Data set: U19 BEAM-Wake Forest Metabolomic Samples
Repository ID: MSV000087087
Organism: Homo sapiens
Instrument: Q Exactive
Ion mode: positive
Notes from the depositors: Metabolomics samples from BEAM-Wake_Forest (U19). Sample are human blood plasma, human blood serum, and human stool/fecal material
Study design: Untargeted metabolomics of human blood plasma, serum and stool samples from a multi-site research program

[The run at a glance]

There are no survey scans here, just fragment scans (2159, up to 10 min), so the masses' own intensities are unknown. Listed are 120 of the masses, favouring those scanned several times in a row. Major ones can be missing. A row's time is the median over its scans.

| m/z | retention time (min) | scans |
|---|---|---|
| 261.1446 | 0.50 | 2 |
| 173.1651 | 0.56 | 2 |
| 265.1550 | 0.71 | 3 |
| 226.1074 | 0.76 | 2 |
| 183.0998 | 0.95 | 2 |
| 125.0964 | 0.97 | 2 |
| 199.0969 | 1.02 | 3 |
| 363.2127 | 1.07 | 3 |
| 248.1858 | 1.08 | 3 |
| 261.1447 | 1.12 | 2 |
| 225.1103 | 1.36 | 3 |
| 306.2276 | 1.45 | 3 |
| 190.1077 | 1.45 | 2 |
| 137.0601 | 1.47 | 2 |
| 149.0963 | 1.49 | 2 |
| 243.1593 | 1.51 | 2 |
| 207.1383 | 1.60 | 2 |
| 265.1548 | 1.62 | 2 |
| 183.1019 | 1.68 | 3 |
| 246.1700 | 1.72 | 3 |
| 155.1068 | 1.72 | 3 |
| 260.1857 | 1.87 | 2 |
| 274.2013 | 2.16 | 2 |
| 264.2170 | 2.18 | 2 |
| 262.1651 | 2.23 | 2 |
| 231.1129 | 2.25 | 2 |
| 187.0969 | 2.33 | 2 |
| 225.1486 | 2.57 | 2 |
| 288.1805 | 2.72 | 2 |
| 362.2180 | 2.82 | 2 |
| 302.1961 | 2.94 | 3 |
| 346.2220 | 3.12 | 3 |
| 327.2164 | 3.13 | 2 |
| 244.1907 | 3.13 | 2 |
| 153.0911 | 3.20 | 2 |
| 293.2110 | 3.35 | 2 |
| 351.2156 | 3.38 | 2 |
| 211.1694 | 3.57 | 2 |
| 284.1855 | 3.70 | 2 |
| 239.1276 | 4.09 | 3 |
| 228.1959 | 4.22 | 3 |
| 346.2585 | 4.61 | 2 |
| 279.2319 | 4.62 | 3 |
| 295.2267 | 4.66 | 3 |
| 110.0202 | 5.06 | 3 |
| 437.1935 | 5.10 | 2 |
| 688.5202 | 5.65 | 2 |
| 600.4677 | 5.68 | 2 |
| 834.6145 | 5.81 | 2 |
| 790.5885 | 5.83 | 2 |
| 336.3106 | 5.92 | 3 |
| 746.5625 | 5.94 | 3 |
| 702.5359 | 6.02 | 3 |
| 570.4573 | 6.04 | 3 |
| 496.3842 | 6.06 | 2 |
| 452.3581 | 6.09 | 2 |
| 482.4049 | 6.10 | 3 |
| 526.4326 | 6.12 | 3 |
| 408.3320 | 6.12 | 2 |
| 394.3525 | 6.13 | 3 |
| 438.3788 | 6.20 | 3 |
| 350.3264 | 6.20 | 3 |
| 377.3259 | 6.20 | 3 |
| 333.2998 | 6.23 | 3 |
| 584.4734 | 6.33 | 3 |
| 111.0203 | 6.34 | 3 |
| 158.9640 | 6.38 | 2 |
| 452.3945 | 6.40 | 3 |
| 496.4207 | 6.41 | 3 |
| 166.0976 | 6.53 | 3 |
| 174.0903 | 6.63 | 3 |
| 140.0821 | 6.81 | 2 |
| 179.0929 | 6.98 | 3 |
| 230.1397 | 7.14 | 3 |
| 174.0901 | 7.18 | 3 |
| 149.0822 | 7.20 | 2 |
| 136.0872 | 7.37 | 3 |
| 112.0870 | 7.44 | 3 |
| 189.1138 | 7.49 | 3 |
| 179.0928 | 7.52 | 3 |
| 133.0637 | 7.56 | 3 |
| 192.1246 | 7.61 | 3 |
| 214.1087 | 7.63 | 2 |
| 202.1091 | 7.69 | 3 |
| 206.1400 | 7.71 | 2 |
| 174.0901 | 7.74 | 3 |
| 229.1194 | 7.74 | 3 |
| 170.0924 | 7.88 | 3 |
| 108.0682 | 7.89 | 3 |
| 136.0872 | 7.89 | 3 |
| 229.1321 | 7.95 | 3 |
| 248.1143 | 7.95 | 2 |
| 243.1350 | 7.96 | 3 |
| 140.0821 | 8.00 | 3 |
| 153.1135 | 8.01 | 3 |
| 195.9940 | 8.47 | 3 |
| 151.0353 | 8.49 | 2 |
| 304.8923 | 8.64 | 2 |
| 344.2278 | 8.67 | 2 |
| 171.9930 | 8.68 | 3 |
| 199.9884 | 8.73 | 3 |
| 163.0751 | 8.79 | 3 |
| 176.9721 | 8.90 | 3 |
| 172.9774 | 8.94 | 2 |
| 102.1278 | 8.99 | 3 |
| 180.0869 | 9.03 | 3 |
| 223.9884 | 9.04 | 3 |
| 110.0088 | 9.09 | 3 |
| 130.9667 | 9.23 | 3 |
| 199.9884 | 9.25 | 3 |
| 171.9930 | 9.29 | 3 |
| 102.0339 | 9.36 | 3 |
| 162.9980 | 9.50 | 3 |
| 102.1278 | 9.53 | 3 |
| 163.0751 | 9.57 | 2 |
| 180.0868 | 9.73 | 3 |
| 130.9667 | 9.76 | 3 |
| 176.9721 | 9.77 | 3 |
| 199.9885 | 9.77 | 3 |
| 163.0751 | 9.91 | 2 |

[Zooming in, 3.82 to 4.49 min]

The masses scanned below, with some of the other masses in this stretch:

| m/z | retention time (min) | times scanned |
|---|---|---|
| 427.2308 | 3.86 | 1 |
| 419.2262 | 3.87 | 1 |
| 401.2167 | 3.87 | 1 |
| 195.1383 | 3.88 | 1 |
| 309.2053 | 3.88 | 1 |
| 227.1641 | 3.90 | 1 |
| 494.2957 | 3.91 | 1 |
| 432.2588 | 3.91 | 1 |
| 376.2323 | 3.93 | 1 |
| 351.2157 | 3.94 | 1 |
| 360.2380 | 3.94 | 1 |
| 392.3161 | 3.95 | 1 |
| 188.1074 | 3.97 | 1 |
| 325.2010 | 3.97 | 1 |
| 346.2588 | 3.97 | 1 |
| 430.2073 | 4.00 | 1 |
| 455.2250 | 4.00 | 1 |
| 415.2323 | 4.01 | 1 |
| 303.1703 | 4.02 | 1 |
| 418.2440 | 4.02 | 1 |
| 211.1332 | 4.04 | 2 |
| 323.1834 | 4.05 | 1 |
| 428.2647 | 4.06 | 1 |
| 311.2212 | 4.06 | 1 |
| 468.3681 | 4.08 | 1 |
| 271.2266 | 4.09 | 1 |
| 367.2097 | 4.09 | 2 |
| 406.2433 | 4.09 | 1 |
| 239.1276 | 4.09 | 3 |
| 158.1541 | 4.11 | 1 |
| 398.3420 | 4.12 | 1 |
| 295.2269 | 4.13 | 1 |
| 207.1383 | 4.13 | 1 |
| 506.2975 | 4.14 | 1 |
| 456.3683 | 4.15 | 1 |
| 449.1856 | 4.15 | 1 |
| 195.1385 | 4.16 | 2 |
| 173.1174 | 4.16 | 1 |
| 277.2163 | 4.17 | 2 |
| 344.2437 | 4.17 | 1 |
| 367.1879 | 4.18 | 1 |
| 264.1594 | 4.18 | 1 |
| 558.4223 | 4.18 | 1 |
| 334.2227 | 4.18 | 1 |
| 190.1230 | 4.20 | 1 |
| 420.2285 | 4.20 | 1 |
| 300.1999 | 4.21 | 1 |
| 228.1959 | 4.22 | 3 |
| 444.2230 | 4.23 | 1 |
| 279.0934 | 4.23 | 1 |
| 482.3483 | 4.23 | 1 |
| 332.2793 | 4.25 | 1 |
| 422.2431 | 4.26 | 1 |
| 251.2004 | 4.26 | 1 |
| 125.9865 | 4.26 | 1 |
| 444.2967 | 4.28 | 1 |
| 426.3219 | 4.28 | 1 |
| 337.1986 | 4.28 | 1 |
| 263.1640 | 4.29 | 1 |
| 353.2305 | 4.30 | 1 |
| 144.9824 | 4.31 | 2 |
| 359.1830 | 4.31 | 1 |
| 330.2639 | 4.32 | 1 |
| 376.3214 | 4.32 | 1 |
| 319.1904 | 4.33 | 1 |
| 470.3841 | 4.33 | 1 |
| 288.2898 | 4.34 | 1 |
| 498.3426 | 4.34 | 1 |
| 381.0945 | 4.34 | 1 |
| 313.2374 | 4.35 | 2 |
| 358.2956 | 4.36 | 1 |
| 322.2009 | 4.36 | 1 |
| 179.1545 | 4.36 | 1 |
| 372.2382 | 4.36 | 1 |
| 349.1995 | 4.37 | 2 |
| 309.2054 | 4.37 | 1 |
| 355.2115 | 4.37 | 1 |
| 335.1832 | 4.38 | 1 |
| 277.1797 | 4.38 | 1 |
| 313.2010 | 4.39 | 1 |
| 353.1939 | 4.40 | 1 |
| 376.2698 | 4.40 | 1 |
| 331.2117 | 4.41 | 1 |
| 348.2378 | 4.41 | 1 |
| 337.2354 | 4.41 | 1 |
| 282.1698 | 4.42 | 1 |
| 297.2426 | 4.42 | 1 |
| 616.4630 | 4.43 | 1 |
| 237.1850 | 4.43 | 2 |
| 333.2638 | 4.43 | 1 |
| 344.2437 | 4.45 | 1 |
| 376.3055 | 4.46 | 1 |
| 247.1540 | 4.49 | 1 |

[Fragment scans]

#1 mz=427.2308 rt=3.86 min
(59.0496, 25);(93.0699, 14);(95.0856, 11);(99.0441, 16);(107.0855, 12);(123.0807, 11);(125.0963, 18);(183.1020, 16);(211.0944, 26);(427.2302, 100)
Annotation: Ion C20H36NaO8+, likely [M+Na]+ of C20H36O8; structure open.
Assigned peaks: 59.0496 C3H7O+ | 93.0699 C7H9+ | 95.0856 C7H11+ | 99.0441 C5H7O2+ | 107.0855 C8H11+ | 123.0807 C8H11O+ | 125.0963 C8H13O+ | 183.1020 C10H15O3+ | 211.0944 C9H16NaO4+ | 427.2302 C20H36NaO8+ (precursor)

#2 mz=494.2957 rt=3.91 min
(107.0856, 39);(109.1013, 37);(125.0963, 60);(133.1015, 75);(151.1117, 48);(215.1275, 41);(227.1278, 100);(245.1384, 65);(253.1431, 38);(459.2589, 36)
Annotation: Tentative composition C23H44NO10+.
Assigned peaks: 107.0856 C8H11+ | 109.1013 C8H13+ | 125.0963 C8H13O+ | 133.1015 C10H13+ | 151.1117 C10H15O+ | 215.1275 C11H19O4+ | 227.1278 C12H19O4+ | 245.1384 C12H21O5+ | 253.1431 C14H21O4+ | 459.2589 C23H39O9+ (loss of H2O + NH3)

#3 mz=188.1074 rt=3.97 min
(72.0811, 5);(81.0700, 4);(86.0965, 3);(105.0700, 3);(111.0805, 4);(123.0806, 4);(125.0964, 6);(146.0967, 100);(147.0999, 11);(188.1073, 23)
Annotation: Tentative composition C12H14NO+. This spectrum alone may not be enough to confirm it.
Assigned peaks: 72.0811 C4H10N+ | 81.0700 C6H9+ | 123.0806 C8H11O+ (loss of C4H3N) | 146.0967 C10H12N+ (loss of C2H2O) | 188.1073 C12H14NO+ (precursor)

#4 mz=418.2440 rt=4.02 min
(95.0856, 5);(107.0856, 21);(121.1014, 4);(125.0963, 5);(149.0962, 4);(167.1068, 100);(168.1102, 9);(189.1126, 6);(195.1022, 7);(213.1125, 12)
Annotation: Ion C20H36NO8+, likely [M+NH4]+ of C20H32O8; structure open.
Assigned peaks: 95.0856 C7H11+ | 107.0856 C8H11+ | 121.1014 C9H13+ | 125.0963 C8H13O+ | 149.0962 C10H13O+ | 167.1068 C10H15O2+ | 189.1126 C9H17O4+ | 195.1022 C11H15O3+ | 213.1125 C11H17O4+

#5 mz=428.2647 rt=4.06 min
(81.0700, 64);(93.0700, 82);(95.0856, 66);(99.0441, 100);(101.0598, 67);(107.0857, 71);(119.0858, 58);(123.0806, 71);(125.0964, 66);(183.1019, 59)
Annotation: Ion C22H38NO7+, likely [M+NH4]+ of C22H34O7; structure open.
Assigned peaks: 81.0700 C6H9+ | 93.0700 C7H9+ | 95.0856 C7H11+ | 99.0441 C5H7O2+ | 101.0598 C5H9O2+ | 107.0857 C8H11+ | 119.0858 C9H11+ | 123.0806 C8H11O+ | 125.0964 C8H13O+ | 183.1019 C10H15O3+

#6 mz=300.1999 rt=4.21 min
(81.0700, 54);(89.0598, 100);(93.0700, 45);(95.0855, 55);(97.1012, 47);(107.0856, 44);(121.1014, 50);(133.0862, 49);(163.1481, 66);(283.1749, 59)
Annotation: Tentative composition C16H30NO2S+. This scan alone may not settle the call.
Assigned peaks: 81.0700 C6H9+ | 93.0700 C7H9+ | 95.0855 C7H11+ | 97.1012 C7H13+ | 107.0856 C8H11+ | 121.1014 C9H13+ | 163.1481 C12H19+

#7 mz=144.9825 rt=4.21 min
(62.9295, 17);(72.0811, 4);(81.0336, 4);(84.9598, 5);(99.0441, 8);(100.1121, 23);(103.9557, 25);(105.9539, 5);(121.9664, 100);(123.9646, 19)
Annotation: Likely inorganic or metal-containing ion.

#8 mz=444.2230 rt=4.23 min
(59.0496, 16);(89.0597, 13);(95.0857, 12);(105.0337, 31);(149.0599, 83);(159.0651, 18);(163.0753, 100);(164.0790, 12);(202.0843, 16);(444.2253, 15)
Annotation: Ion C21H34NO9+, likely [M+NH4]+ of C21H30O9; structure open. Class: Benzene and substituted derivatives.
Assigned peaks: 59.0496 C3H7O+ | 89.0597 C4H9O2+ | 95.0857 C7H11+ | 105.0337 C7H5O+ | 149.0599 C9H9O2+ | 159.0651 C7H11O4+ | 163.0753 C10H11O2+ | 444.2253 C21H34NO9+ (precursor)

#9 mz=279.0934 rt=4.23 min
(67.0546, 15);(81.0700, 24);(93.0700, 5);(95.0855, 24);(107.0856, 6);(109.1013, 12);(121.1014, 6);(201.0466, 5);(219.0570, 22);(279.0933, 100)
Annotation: Ion formula C18H16OP+; adduct and structure open.

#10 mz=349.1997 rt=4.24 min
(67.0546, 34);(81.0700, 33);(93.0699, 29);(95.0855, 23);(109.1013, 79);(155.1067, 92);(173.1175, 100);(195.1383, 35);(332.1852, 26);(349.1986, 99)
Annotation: Tentative composition C18H30NaO5+.
Assigned peaks: 67.0546 C5H7+ | 81.0700 C6H9+ | 93.0699 C7H9+ | 95.0855 C7H11+ | 109.1013 C8H13+ | 155.1067 C9H15O2+ | 173.1175 C9H17O3+ | 195.1383 C12H19O2+ | 349.1986 C18H30NaO5+ (precursor)

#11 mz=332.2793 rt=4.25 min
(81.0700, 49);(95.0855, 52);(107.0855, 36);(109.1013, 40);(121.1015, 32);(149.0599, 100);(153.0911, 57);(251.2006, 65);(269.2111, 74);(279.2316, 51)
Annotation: Ion formula C18H38NO4+; adduct and structure open.
Assigned peaks: 81.0700 C6H9+ | 95.0855 C7H11+ | 107.0855 C8H11+ | 109.1013 C8H13+ | 121.1015 C9H13+ | 153.0911 C9H13O2+ | 251.2006 C16H27O2+ | 269.2111 C16H29O3+ | 279.2316 C18H31O2+ (loss of 2 H2O + NH3)

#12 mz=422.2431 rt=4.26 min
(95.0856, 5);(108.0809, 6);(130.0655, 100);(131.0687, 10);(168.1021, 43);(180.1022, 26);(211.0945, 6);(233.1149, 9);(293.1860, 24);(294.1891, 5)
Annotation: Ion C25H32N3O3+, likely [M+H]+ of C25H31N3O3; structure open.
Assigned peaks: 95.0856 C7H11+ | 108.0809 C7H10N+ | 130.0655 C9H8N+ | 168.1021 C9H14NO2+ | 180.1022 C10H14NO2+ | 293.1860 C16H25N2O3+

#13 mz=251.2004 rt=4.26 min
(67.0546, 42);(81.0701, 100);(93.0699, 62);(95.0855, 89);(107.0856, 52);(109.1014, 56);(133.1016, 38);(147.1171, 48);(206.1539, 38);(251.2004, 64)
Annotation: Ion formula C16H27O2+; adduct and structure open. This scan alone may not settle the call.
Assigned peaks: 67.0546 C5H7+ | 81.0701 C6H9+ | 93.0699 C7H9+ | 95.0855 C7H11+ | 107.0856 C8H11+ | 109.1014 C8H13+ | 133.1016 C10H13+ | 147.1171 C11H15+ | 251.2004 C16H27O2+ (precursor)

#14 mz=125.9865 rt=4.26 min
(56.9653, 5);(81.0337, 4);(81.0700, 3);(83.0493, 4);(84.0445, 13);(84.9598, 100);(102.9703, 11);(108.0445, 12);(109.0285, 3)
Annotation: Likely calcium adduct ion: CaC3H4NO2+.

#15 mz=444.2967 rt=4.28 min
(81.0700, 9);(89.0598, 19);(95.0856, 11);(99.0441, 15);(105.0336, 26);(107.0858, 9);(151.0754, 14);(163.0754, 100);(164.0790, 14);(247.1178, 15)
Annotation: Ion C23H42NO7+, likely [M+NH4]+ of C23H38O7; structure open.
Assigned peaks: 81.0700 C6H9+ | 89.0598 C4H9O2+ | 95.0856 C7H11+ | 99.0441 C5H7O2+ | 105.0336 C7H5O+ | 107.0858 C8H11+ | 151.0754 C9H11O2+ | 163.0754 C10H11O2+ | 247.1178 C11H19O6+

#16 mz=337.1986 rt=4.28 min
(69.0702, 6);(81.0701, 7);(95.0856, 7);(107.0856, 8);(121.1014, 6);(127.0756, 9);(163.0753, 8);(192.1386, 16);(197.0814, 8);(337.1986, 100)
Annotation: Ion C17H30NaO5+, likely [M+Na]+ of C17H30O5; structure open. Another ion of the same compound would help confirm this.
Assigned peaks: 69.0702 C5H9+ | 81.0701 C6H9+ | 95.0856 C7H11+ | 107.0856 C8H11+ | 121.1014 C9H13+ | 127.0756 C7H11O2+ | 163.0753 C10H11O2+ | 197.0814 C10H13O4+ | 337.1986 C17H30NaO5+ (precursor)

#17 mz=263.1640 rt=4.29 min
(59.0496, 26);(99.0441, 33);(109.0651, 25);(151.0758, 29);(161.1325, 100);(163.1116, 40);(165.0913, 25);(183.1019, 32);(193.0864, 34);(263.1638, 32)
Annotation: Ion C16H23O3+, likely [M+H]+ of C16H22O3; structure open.
Assigned peaks: 59.0496 C3H7O+ | 99.0441 C5H7O2+ | 109.0651 C7H9O+ | 151.0758 C9H11O2+ | 161.1325 C12H17+ | 163.1116 C11H15O+ | 165.0913 C10H13O2+ (loss of C6H10O) | 183.1019 C10H15O3+ (loss of C6H8) | 193.0864 C11H13O3+ (loss of C5H10) | 263.1638 C16H23O3+ (precursor)

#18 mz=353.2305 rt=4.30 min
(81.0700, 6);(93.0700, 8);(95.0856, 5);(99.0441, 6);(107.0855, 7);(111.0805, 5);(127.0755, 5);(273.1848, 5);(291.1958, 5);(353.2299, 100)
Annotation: Tentative composition C18H34NaO5+. This scan alone may not settle the call.
Assigned peaks: 81.0700 C6H9+ | 93.0700 C7H9+ | 95.0856 C7H11+ | 99.0441 C5H7O2+ | 107.0855 C8H11+ | 111.0805 C7H11O+ | 127.0755 C7H11O2+ | 353.2299 C18H34NaO5+ (precursor)

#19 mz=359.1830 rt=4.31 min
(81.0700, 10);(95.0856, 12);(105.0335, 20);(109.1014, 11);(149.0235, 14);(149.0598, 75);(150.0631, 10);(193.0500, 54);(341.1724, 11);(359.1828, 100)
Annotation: Tentative composition C19H28NaO5+.
Assigned peaks: 81.0700 C6H9+ | 95.0856 C7H11+ | 105.0335 C7H5O+ | 109.1014 C8H13+ | 149.0235 C8H5O3+ | 149.0598 C9H9O2+ | 193.0500 C10H9O4+ | 341.1724 C19H26NaO4+ (loss of H2O) | 359.1828 C19H28NaO5+ (precursor)

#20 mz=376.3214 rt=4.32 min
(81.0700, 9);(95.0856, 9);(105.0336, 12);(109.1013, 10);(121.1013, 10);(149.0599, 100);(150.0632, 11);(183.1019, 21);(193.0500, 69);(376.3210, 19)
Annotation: Tentative composition C24H42NO2+.
Assigned peaks: 81.0700 C6H9+ | 95.0856 C7H11+ | 105.0336 C7H5O+ | 109.1013 C8H13+ | 121.1013 C9H13+ | 149.0599 C9H9O2+ | 376.3210 C24H42NO2+ (precursor)

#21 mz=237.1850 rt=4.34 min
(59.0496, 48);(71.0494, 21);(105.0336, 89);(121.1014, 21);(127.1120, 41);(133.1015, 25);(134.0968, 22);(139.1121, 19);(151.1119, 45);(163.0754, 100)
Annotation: Ion C15H25O2+, likely [M+H]+ of C15H24O2; structure open.
Assigned peaks: 59.0496 C3H7O+ | 71.0494 C4H7O+ | 105.0336 C7H5O+ | 121.1014 C9H13+ | 127.1120 C8H15O+ | 133.1015 C10H13+ | 139.1121 C9H15O+ (loss of C6H10O) | 151.1119 C10H15O+ (loss of C5H10O)

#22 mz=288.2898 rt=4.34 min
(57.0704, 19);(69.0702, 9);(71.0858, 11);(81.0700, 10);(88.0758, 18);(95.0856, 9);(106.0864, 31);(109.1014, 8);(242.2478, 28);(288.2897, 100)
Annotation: Tentative composition C17H38NO2+.
Structure candidates for C17H34O2 [M+NH4]+, most likely first: 26% Methyl hexadecanoate, CCCCCCCCCCCCCCCC(=O)OC | 20% FA 17:0, CCCCCCCCCCCCCCCCC(=O)O | 54% other
Assigned peaks: 57.0704 C4H9+ | 69.0702 C5H9+ | 71.0858 C5H11+ | 81.0700 C6H9+ | 88.0758 C4H10NO+ | 95.0856 C7H11+ | 106.0864 C4H12NO2+ | 109.1014 C8H13+ | 242.2478 C15H32NO+ (loss of C2H6O) | 288.2897 C17H38NO2+ (precursor)

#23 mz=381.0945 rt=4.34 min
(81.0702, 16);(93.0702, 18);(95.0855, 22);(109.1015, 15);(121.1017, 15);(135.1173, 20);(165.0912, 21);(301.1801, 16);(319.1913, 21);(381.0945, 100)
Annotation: Tentative composition C19H18NaO7+.
Assigned peaks: 81.0702 C6H9+ | 93.0702 C7H9+ | 95.0855 C7H11+ | 109.1015 C8H13+ | 121.1017 C9H13+ | 165.0912 C10H13O2+ | 381.0945 C19H18NaO7+ (precursor)

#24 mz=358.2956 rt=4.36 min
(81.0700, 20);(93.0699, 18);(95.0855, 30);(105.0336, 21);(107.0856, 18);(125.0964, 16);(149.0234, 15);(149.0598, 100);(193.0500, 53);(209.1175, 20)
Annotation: Tentative composition C20H40NO4+. Another ion of the same compound would help confirm this.
Assigned peaks: 81.0700 C6H9+ | 93.0699 C7H9+ | 95.0855 C7H11+ | 105.0336 C7H5O+ | 107.0856 C8H11+ | 125.0964 C8H13O+ | 149.0598 C9H9O2+

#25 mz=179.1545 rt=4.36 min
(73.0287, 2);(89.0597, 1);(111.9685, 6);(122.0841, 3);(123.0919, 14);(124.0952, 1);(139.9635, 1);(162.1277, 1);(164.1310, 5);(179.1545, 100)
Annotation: Ion C11H19N2+, likely [M+H]+ of C11H18N2; structure open.
Structure candidates for C11H18N2 [M+H]+, most likely first: 19% Cc1cnc(C)c(CCC(C)C)n1 | 81% other
Assigned peaks: 122.0841 C7H10N2+• | 123.0919 C7H11N2+ (loss of C4H8) | 162.1277 C11H16N+ (loss of NH3) | 164.1310 C10H16N2+• | 179.1545 C11H19N2+ (precursor)

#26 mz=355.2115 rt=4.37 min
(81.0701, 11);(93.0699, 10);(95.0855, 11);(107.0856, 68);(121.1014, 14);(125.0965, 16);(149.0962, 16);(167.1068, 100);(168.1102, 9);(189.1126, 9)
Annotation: Ion C19H31O6+, likely [M+H]+ of C19H30O6; structure open.
Assigned peaks: 81.0701 C6H9+ | 93.0699 C7H9+ | 95.0855 C7H11+ | 107.0856 C8H11+ | 121.1014 C9H13+ | 125.0965 C8H13O+ | 149.0962 C10H13O+ | 167.1068 C10H15O2+ | 189.1126 C9H17O4+

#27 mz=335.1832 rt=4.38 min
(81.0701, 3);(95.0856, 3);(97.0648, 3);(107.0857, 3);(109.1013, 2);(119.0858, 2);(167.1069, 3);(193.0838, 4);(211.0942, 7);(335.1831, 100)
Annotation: Tentative composition C17H28NaO5+. This scan alone may not settle the call.
Assigned peaks: 81.0701 C6H9+ | 95.0856 C7H11+ | 97.0648 C6H9O+ | 107.0857 C8H11+ | 109.1013 C8H13+ | 119.0858 C9H11+ | 167.1069 C10H15O2+ | 193.0838 C9H14NaO3+ | 211.0942 C9H16NaO4+ | 335.1831 C17H28NaO5+ (precursor)

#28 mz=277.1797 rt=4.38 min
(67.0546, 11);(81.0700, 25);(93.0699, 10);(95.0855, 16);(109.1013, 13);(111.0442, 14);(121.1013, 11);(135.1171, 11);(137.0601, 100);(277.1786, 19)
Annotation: Ion formula C17H25O3+; adduct and structure open.
Assigned peaks: 67.0546 C5H7+ | 81.0700 C6H9+ | 93.0699 C7H9+ | 95.0855 C7H11+ | 109.1013 C8H13+ | 111.0442 C6H7O2+ | 121.1013 C9H13+ | 135.1171 C10H15+ | 137.0601 C8H9O2+ | 277.1786 C17H25O3+ (precursor)

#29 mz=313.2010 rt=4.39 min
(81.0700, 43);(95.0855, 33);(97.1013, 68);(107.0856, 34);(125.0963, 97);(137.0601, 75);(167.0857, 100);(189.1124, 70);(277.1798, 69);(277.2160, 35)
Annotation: Tentative composition C17H29O5+.
Assigned peaks: 81.0700 C6H9+ | 95.0855 C7H11+ | 97.1013 C7H13+ | 107.0856 C8H11+ | 125.0963 C8H13O+ | 137.0601 C8H9O2+ | 167.0857 C13H11+ | 189.1124 C9H17O4+ | 277.1798 C17H25O3+ (loss of 2 H2O)

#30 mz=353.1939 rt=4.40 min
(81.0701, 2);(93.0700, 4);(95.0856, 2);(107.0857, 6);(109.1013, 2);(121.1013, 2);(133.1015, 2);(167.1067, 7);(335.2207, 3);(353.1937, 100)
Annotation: Ion C17H30NaO6+, likely [M+Na]+ of C17H30O6; structure open. Another ion of the same compound would help confirm this.
Assigned peaks: 81.0701 C6H9+ | 93.0700 C7H9+ | 95.0856 C7H11+ | 107.0857 C8H11+ | 109.1013 C8H13+ | 121.1013 C9H13+ | 133.1015 C10H13+ | 167.1067 C10H15O2+ | 353.1937 C17H30NaO6+ (precursor)

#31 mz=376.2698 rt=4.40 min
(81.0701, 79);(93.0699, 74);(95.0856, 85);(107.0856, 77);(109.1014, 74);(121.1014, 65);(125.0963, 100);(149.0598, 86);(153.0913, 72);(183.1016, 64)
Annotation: Ion C19H38NO6+, likely [M+NH4]+ of C19H34O6; structure open.
Assigned peaks: 81.0701 C6H9+ | 93.0699 C7H9+ | 95.0856 C7H11+ | 107.0856 C8H11+ | 109.1014 C8H13+ | 121.1014 C9H13+ | 125.0963 C8H13O+ | 149.0598 C9H9O2+ | 153.0913 C9H13O2+ | 183.1016 C10H15O3+

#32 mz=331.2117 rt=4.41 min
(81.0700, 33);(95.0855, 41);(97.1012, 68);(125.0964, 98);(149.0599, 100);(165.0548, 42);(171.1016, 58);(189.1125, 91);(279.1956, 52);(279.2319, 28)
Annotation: Elutes with scan 30, and the two masses fit one molecule, C17H30O6, as [M+Na]+ there and [M+H]+ here. The ion is then C17H31O6+.
Assigned peaks: 81.0700 C6H9+ | 95.0855 C7H11+ | 97.1012 C7H13+ | 125.0964 C8H13O+ | 149.0599 C9H9O2+ | 165.0548 C9H9O3+ | 171.1016 C9H15O3+ | 189.1125 C9H17O4+

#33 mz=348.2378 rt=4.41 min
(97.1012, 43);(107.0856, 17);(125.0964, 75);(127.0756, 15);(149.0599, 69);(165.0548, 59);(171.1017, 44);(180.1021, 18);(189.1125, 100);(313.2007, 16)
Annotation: Elutes with scan 30, and together they fit one molecule, C17H30O6, as [M+Na]+ there and [M+NH4]+ here. So this ion is probably C17H34NO6+.
Assigned peaks: 97.1012 C7H13+ | 107.0856 C8H11+ | 125.0964 C8H13O+ | 127.0756 C7H11O2+ | 149.0599 C9H9O2+ | 165.0548 C9H9O3+ | 171.1017 C9H15O3+ | 180.1021 C10H14NO2+ | 189.1125 C9H17O4+ | 313.2007 C17H29O5+ (loss of H2O + NH3)

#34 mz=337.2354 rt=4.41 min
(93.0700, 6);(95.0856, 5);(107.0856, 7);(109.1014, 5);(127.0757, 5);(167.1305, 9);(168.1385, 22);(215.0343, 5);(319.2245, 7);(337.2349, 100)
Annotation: Tentative composition C18H34NaO4+.
Assigned peaks: 93.0700 C7H9+ | 95.0856 C7H11+ | 107.0856 C8H11+ | 109.1014 C8H13+ | 127.0757 C7H11O2+ | 319.2245 C18H32NaO3+ (loss of H2O) | 337.2349 C18H34NaO4+ (precursor)

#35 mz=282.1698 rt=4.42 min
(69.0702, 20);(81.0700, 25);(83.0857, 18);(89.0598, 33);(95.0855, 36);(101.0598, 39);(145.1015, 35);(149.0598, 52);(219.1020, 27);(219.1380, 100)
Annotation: Ion formula C15H24NO4+; adduct and structure open.
Assigned peaks: 69.0702 C5H9+ | 81.0700 C6H9+ | 83.0857 C6H11+ | 95.0855 C7H11+ | 101.0598 C5H9O2+ | 145.1015 C11H13+ | 149.0598 C9H9O2+ | 219.1020 C13H15O3+ | 219.1380 C14H19O2+ (loss of CH5NO2)

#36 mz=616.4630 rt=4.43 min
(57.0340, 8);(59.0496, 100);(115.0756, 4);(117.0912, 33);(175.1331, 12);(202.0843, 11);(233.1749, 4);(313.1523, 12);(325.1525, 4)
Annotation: [M+NH4]+ of C30H62O11; best candidate, uncertain: PPG (10), CC(O)COC(C)COC(C)COC(C)COC(C)COC(C)COC(C)COC(C)COC(C)COC(C)CO. Class: Organooxygen compounds.
Structure candidates for C30H62O11 [M+NH4]+, most likely first: 65% PPG (10), CC(O)COC(C)COC(C)COC(C)COC(C)COC(C)COC(C)COC(C)COC(C)COC(C)CO | 9% CC(O)COC(C)COC(C)COC(C)COC(C)COCC(C)OCC(C)OCC(C)OCC(C)OCC(C)O | 26% other
Assigned peaks: 57.0340 C3H5O+ | 59.0496 C3H7O+ | 117.0912 C6H13O2+ | 175.1331 C9H19O3+ | 233.1749 C12H25O4+

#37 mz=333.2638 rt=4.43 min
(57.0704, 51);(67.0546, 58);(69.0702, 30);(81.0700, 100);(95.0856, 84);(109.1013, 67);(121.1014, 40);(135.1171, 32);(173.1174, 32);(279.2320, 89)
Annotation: Tentatively 9,10,11-trihydroxyoctadecanoic acid, CCCCCCCC(O)C(O)C(O)CCCCCCCC(=O)O or a related isomer (C18H36O5, [M+H]+). Class: Fatty Acyls.
Structure candidates for C18H36O5 [M+H]+, most likely first: 12% 9,10,11-trihydroxyoctadecanoic acid, CCCCCCCC(O)C(O)C(O)CCCCCCCC(=O)O | 5% Isophloionolic acid, O=C(O)CCCCCCCC(O)C(O)CCCCCCCCO | 3% 9,10,12-trihydroxyoctadecanoic acid, CCCCCCC(O)CC(O)C(O)CCCCCCCC(=O)O | 80% other
Assigned peaks: 57.0704 C4H9+ | 67.0546 C5H7+ | 69.0702 C5H9+ | 81.0700 C6H9+ | 95.0856 C7H11+ | 109.1013 C8H13+ | 121.1014 C9H13+ | 135.1171 C10H15+ | 173.1174 C9H17O3+ | 279.2320 C18H31O2+ (loss of 3 H2O)

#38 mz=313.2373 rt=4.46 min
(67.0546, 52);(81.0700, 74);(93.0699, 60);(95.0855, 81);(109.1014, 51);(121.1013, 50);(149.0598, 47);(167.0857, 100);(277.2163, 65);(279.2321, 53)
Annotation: Level 3: related to the [M+H-H2O]+ ion of 8-hydroxy-8-(3-octyloxiran-2-yl)octanoic acid, CCCCCCCCC1OC1C(O)CCCCCCC(=O)O, with +O (+15.9949 Da). That gives C18H33O4+. The link is tentative.
Assigned peaks: 67.0546 C5H7+ | 81.0700 C6H9+ | 93.0699 C7H9+ | 95.0855 C7H11+ | 109.1014 C8H13+ | 121.1013 C9H13+ | 277.2163 C18H29O2+ (loss of 2 H2O)

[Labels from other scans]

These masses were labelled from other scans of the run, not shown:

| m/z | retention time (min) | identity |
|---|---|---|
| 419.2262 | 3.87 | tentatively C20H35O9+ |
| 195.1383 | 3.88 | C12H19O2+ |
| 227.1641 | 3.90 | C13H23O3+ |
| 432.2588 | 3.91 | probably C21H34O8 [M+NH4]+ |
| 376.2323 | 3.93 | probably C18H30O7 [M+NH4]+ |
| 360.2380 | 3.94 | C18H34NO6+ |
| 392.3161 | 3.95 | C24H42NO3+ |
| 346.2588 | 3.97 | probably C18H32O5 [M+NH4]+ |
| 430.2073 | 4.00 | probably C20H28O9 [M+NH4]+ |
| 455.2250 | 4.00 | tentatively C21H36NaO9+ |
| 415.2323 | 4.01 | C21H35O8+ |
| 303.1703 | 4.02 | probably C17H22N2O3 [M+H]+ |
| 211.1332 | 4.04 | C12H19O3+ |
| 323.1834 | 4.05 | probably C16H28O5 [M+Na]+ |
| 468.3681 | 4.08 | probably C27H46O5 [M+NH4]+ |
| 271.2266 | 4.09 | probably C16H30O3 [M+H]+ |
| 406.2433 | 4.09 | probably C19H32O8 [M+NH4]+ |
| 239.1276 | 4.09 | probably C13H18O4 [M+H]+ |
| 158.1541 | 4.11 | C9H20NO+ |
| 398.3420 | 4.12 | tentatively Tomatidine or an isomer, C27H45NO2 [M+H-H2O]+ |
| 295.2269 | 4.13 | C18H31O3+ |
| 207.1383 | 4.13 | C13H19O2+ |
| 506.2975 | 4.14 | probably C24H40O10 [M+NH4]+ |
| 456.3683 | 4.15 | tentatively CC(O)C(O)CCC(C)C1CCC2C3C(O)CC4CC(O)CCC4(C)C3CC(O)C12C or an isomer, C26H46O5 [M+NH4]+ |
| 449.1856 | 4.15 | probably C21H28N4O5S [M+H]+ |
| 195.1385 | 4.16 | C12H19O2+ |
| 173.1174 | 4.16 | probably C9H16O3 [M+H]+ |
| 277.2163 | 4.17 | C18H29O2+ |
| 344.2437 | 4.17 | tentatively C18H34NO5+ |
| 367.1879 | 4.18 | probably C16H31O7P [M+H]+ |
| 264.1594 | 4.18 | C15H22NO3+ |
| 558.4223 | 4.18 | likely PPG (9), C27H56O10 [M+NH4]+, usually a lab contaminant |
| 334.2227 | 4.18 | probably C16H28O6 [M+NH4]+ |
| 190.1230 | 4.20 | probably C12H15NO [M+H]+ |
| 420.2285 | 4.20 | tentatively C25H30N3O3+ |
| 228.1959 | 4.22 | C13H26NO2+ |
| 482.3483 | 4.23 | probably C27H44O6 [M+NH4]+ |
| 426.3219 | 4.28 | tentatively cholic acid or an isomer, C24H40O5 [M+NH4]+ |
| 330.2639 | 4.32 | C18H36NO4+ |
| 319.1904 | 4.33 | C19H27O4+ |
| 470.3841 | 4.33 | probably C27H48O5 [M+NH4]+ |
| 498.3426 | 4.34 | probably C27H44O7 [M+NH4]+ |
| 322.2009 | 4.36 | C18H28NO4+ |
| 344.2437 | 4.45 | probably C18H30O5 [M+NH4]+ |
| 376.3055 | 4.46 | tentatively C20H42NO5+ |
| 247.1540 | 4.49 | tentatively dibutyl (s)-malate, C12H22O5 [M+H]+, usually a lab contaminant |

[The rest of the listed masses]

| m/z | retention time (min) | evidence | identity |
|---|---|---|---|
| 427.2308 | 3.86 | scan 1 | probably C20H36O8 [M+Na]+ |
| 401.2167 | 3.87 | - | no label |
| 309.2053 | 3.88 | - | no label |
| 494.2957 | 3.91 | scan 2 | tentatively C23H44NO10+ |
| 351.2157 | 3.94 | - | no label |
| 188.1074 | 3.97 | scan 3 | tentatively C12H14NO+ |
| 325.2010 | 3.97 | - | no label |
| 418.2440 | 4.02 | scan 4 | probably C20H32O8 [M+NH4]+ |
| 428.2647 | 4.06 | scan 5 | probably C22H34O7 [M+NH4]+ |
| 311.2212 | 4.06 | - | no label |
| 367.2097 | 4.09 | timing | probably [2M+Na]+ of the molecule that gives 173.1174 (C9H16O3) |
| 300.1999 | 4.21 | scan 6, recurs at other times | tentatively C16H30NO2S+ (perhaps background, or a peak's tail) |
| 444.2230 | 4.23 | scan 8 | probably C21H30O9 [M+NH4]+ |
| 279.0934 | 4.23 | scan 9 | probably C18H16OP+ |
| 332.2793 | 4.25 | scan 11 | C18H38NO4+ |
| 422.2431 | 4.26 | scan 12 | probably C25H31N3O3 [M+H]+ |
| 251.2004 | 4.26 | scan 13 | probably C16H27O2+ |
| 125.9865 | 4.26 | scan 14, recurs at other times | probably a calcium adduct ion (perhaps background, or a peak's tail) |
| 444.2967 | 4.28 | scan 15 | probably C23H38O7 [M+NH4]+ |
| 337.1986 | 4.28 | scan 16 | probably C17H30O5 [M+Na]+ |
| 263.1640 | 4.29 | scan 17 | probably C16H22O3 [M+H]+ |
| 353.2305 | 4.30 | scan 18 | tentatively C18H34NaO5+ |
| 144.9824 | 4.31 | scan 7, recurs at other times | probably an inorganic or metal-containing ion (perhaps background, or a peak's tail) |
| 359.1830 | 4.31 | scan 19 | tentatively C19H28NaO5+ |
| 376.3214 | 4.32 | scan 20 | tentatively C24H42NO2+ |
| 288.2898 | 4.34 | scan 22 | tentatively C17H38NO2+ |
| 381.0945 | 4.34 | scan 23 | tentatively C19H18NaO7+ |
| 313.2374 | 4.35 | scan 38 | C18H33O4+ |
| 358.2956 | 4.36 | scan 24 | tentatively C20H40NO4+ |
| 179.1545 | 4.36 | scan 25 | probably C11H18N2 [M+H]+ |
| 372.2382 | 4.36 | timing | probably [M+NH4]+ of the molecule that gives 355.2115 (C19H30O6) |
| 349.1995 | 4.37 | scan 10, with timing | probably [M+Na]+ of the molecule that gives 344.2437 (C18H30O5) |
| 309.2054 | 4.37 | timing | probably [M+H-H2O]+ of the molecule that gives 344.2437 (C18H30O5) |
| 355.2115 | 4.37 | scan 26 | probably C19H30O6 [M+H]+ |
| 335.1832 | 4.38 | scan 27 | tentatively C17H28NaO5+ |
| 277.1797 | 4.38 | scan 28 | C17H25O3+ |
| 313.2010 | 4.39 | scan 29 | tentatively C17H29O5+ |
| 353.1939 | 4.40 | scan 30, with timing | probably [M+Na]+ of the molecule that gives 331.2117 (C17H30O6) |
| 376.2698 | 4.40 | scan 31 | probably C19H34O6 [M+NH4]+ |
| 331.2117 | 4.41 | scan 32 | probably C17H30O6 [M+H]+ |
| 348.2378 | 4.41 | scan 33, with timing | probably [M+NH4]+ of the molecule that gives 331.2117 (C17H30O6) |
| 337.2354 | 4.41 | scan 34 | tentatively C18H34NaO4+ |
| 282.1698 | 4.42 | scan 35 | C15H24NO4+ |
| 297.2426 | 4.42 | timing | probably [M+H-2H2O]+ of the molecule that gives 333.2638 (tentatively 9,10,11-trihydroxyoctadecanoic acid or an isomer) |
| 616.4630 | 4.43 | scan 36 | tentatively PPG (10), C30H62O11 [M+NH4]+, usually a lab contaminant |
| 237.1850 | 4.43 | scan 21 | probably C15H24O2 [M+H]+ |
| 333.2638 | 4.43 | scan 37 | tentatively 9,10,11-trihydroxyoctadecanoic acid or an isomer, C18H36O5 [M+H]+ |

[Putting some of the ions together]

- At 4.16 min, 2 masses probably come from one molecule, C9H16O3: 173.1174 [M+H]+ and 367.2097 [2M+Na]+.
- At 4.37 min, 2 masses probably come from one molecule, C19H30O6: 355.2115 [M+H]+ and 372.2382 [M+NH4]+.
- At 4.41 min, 3 masses probably come from one molecule, C17H30O6: 331.2117 [M+H]+, 353.1939 [M+Na]+ and 348.2378 [M+NH4]+.
- At 4.43 min, 2 masses probably come from one molecule, tentatively 9,10,11-trihydroxyoctadecanoic acid or an isomer (C18H36O5): 333.2638 [M+H]+ and 297.2426 [M+H-2H2O]+.
- At 4.45 min, 3 masses probably come from one molecule, C18H30O5: 344.2437 [M+NH4]+, 349.1995 [M+Na]+ and 309.2054 [M+H-H2O]+.